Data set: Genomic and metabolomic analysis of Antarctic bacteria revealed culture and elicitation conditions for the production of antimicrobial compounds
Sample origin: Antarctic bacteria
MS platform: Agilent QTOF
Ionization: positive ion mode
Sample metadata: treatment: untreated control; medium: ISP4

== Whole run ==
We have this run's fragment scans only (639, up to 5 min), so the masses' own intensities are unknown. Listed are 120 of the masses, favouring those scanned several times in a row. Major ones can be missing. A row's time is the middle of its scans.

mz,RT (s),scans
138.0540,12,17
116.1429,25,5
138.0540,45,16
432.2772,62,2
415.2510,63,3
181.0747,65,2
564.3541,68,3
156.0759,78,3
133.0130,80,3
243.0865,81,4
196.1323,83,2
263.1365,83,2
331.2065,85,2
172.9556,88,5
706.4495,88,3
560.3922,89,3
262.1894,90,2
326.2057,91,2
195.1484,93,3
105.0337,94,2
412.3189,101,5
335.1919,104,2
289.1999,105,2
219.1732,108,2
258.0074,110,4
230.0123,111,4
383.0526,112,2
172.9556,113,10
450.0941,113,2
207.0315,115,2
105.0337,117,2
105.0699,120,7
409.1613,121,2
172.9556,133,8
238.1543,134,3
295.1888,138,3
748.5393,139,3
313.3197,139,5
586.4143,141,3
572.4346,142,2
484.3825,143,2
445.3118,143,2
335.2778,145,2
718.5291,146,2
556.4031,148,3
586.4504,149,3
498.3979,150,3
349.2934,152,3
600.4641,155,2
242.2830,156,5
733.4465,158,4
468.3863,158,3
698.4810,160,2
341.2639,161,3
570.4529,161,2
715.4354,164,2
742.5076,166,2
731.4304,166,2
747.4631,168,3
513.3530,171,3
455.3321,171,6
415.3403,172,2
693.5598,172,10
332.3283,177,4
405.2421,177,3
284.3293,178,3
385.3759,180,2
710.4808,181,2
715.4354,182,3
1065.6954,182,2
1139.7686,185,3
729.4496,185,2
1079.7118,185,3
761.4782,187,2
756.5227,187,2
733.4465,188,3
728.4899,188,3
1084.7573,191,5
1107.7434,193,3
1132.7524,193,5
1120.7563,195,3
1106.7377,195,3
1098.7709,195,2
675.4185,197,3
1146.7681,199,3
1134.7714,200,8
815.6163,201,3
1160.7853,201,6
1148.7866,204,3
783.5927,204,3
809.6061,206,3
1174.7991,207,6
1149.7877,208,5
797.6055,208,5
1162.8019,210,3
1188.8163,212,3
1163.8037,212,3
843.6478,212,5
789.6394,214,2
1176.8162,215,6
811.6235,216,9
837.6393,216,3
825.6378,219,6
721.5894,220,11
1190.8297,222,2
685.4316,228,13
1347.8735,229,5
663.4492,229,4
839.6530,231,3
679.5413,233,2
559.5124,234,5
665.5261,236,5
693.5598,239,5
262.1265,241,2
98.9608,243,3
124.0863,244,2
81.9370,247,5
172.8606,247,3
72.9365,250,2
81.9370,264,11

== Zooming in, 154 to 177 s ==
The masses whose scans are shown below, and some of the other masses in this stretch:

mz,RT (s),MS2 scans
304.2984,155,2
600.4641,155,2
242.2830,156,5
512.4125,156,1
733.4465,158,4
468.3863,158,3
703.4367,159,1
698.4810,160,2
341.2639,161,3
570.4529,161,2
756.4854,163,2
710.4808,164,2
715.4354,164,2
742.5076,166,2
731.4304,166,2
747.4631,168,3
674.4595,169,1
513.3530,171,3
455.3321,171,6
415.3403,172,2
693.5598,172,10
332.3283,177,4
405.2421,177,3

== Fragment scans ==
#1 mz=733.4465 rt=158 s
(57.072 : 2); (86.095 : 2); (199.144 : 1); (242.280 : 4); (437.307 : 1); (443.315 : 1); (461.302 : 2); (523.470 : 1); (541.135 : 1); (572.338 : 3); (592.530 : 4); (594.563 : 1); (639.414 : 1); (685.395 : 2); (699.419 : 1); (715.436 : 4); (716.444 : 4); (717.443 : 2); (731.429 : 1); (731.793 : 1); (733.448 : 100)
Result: Losses from the precursor: H2O to 715.436. Low-mass fragments fit 86.095 C5H12N+. Commonly read as 86.095 (leucine or isoleucine immonium), though other structures fit. No formula scored well. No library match.

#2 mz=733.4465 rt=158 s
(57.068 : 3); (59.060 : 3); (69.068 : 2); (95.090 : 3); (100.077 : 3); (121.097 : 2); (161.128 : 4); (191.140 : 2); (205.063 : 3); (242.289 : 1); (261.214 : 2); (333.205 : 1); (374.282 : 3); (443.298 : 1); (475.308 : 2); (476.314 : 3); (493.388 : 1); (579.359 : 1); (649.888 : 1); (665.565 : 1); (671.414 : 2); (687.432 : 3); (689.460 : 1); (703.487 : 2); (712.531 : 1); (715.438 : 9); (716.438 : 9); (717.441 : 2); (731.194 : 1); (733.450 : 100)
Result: Losses from the precursor: H2O to 715.438, CO2 to 689.460. Low-mass fragments fit 100.077 C5H10NO+, 69.068 C5H9+, 59.060 C2H7N2+, 57.068 C4H9+. Formula candidates: C36H65N2O13+, score 0.25. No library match.

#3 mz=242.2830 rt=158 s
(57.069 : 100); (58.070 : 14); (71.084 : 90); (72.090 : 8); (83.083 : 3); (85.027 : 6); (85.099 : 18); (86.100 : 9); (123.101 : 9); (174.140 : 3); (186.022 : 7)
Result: The ion is C16H36N+. A better scan would help confirm this.
Peak assignments: 57.069 C4H9+; 71.084 C5H11+

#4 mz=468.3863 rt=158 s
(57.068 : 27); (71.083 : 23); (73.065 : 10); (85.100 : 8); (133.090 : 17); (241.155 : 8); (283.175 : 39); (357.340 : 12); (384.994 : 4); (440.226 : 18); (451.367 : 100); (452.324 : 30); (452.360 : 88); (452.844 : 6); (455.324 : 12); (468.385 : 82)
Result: The ion is C24H54NO7+. A better scan would help confirm this.

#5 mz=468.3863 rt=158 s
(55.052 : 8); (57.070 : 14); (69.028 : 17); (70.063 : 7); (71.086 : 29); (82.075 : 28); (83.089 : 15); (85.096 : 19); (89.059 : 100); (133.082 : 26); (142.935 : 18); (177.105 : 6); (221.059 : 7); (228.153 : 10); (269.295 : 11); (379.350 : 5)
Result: The ion is C24H54NO7+. A better scan would help confirm this.

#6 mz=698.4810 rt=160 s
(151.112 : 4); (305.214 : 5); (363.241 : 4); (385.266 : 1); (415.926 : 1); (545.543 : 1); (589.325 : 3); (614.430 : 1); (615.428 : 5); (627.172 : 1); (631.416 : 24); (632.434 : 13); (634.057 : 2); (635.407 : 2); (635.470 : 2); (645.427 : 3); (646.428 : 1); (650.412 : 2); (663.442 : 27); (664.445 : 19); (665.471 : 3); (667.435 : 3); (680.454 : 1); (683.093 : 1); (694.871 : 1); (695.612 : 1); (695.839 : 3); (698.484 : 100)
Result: Losses from the precursor: CH5N to 667.435, H2O + NH3 to 663.442. Formula candidates: C38H68NO10+, score 0.30. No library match.

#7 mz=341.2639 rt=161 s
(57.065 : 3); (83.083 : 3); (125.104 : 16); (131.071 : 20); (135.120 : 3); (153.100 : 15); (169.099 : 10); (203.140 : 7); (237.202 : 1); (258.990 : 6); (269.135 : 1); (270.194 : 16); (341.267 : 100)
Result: The ion is C18H38NaO4+. Another ion of the same compound would help confirm this.

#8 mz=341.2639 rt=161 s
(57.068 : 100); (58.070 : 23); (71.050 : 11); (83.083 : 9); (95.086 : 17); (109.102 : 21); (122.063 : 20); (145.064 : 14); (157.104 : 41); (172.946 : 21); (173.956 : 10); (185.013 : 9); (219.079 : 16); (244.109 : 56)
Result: The ion is C18H38NaO4+. Another ion of the same compound would help confirm this. Much of the strong signal is not assigned to this ion.

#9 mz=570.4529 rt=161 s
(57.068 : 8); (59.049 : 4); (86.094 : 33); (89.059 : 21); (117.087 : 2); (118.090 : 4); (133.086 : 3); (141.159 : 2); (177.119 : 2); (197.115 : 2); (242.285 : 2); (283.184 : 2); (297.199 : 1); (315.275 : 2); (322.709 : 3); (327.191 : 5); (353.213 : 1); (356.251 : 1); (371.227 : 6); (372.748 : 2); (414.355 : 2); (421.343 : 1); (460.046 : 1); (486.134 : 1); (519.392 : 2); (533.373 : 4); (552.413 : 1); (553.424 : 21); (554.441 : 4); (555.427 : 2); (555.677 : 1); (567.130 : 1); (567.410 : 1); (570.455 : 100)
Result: The ion is C29H64NO9+. A better scan would help confirm this.

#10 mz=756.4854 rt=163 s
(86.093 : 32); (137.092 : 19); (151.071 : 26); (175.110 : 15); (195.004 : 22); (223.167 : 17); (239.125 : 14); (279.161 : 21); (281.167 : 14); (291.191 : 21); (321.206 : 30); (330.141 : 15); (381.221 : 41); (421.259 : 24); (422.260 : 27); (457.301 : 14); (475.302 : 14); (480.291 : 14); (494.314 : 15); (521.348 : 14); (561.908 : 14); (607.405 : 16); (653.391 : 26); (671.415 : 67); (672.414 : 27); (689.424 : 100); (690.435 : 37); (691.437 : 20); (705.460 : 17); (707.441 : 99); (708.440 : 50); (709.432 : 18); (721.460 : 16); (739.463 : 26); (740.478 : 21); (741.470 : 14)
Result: Best ion formula, uncertain: C40H70NO12+.
Peak assignments: 175.110 C12H15O+; 223.167 C14H23O2+; 239.125 C13H19O4+; 321.206 C19H29O4+; 330.141 C11H24NO10+; 381.221 C28H29O+; 421.259 C24H37O6+; 457.301 C21H45O10+; 475.302 C28H43O6+; 494.314 C27H44NO7+; 521.348 C30H49O7+; 607.405 C31H59O11+; 653.391 C35H57O11+; 671.415 C39H59O9+; 672.414 C38H58NO9+; 689.424 C39H61O10+; 690.435 C35H64NO12+; 691.437 C39H63O10+; 707.441 C39H63O11+; 739.463 C40H67O12+

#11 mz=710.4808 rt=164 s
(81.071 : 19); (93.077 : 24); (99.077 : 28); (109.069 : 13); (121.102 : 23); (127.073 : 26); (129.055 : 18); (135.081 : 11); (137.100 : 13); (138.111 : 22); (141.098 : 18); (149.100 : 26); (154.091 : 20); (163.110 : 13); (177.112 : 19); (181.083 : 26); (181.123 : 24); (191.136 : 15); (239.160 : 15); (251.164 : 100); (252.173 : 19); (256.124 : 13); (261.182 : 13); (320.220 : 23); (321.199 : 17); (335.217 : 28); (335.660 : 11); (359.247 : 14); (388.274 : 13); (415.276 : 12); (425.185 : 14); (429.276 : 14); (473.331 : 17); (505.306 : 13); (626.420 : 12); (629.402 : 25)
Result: Low-mass fragments fit 121.102 C9H13+, 81.071 C6H9+. No formula scored well. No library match.

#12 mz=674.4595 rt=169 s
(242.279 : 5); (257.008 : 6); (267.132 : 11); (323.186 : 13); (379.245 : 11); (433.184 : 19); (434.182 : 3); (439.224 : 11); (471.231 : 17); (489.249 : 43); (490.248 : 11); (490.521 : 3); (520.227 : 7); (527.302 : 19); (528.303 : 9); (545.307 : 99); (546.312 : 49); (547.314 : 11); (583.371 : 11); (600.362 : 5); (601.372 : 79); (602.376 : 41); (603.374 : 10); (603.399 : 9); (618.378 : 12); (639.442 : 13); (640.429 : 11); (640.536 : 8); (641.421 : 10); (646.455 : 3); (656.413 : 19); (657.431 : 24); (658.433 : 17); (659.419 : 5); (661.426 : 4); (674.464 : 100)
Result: Tentatively CC(C)(C)c1cc(CCC(=O)OCC(CO)(CO)COC(=O)CCc2cc(C(C)(C)C)c(O)c(C(C)(C)C)c2)cc(C(C)(C)C)c1O (C39H60O8, [M+NH4]+). A better scan would help confirm this.
Candidates for C39H60O8 [M+NH4]+, with the chance of each: CC(C)(C)c1cc(CCC(=O)OCC(CO)(CO)COC(=O)CCc2cc(C(C)(C)C)c(O)c(C(C)(C)C)c2)cc(C(C)(C)C)c1O 62%; something else 38%
Peak assignments: 323.186 C18H27O5+; 379.245 C22H35O5+; 433.184 C23H29O8+; 489.249 C27H37O8+; 545.307 C31H45O8+; 601.372 C35H53O8+; 603.399 C39H55O5+; 657.431 C39H61O8+; 658.433 C38H60NO8+; 674.464 C39H64NO8+ precursor

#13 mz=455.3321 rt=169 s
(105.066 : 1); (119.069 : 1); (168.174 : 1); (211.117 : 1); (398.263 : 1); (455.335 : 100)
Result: Best ion formula, uncertain: C24H48NaO6+. A better scan would help confirm this.
Peak assignments: 119.069 C5H11O3+; 211.117 C8H19O6+; 455.335 C24H48NaO6+ precursor

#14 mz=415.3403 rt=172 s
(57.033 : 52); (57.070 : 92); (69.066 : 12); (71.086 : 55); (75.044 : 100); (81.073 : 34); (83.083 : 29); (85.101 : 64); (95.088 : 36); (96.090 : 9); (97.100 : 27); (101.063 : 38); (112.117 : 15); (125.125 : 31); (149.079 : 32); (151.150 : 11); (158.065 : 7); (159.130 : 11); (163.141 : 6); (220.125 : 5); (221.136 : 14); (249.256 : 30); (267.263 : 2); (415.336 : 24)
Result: C24H47O5+; most likely C24H46O5 as [M+H]+. No structure assigned. A better scan would help confirm this.
Peak assignments: 57.033 C3H5O+; 57.070 C4H9+; 71.086 C5H11+; 75.044 C3H7O2+; 85.101 C6H13+; 97.100 C7H13+; 149.079 C6H13O4+; 249.256 C18H33+; 415.336 C24H47O5+ precursor

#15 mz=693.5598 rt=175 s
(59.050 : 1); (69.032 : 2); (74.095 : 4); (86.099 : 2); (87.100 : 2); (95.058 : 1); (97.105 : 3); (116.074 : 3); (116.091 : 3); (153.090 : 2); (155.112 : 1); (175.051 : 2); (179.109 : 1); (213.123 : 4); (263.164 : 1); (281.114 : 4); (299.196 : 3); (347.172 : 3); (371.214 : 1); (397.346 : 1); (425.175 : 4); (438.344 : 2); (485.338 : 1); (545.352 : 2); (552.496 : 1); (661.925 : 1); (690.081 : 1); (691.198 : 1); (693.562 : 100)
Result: Low-mass fragments fit 74.095 C4H12N+, 59.050 C3H7O+. No formula scored well. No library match.

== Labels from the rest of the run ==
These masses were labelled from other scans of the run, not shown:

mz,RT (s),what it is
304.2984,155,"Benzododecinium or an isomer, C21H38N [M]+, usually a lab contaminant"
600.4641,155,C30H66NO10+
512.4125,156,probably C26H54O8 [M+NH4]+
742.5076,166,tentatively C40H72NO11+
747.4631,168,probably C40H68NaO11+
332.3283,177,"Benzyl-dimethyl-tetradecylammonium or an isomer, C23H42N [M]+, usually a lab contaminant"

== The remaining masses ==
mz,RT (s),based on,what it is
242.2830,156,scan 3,probably C16H36N+
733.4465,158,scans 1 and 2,no label
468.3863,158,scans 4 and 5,probably C24H54NO7+
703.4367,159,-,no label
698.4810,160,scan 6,no label
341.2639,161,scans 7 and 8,probably C18H38NaO4+
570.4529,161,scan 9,probably C29H64NO9+
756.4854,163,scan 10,tentatively C40H70NO12+
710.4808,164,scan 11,no label
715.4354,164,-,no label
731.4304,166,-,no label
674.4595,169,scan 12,"tentatively CC(C)(C)c1cc(CCC(=O)OCC(CO)(CO)COC(=O)CCc2cc(C(C)(C)C)c(O)c(C(C)(C)C)c2)cc(C(C)(C)C)c1O, C39H60O8 [M+NH4]+, usually a lab contaminant"
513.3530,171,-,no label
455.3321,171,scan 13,tentatively C24H48NaO6+
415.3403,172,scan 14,probably C24H46O5 [M+H]+
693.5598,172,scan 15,no label
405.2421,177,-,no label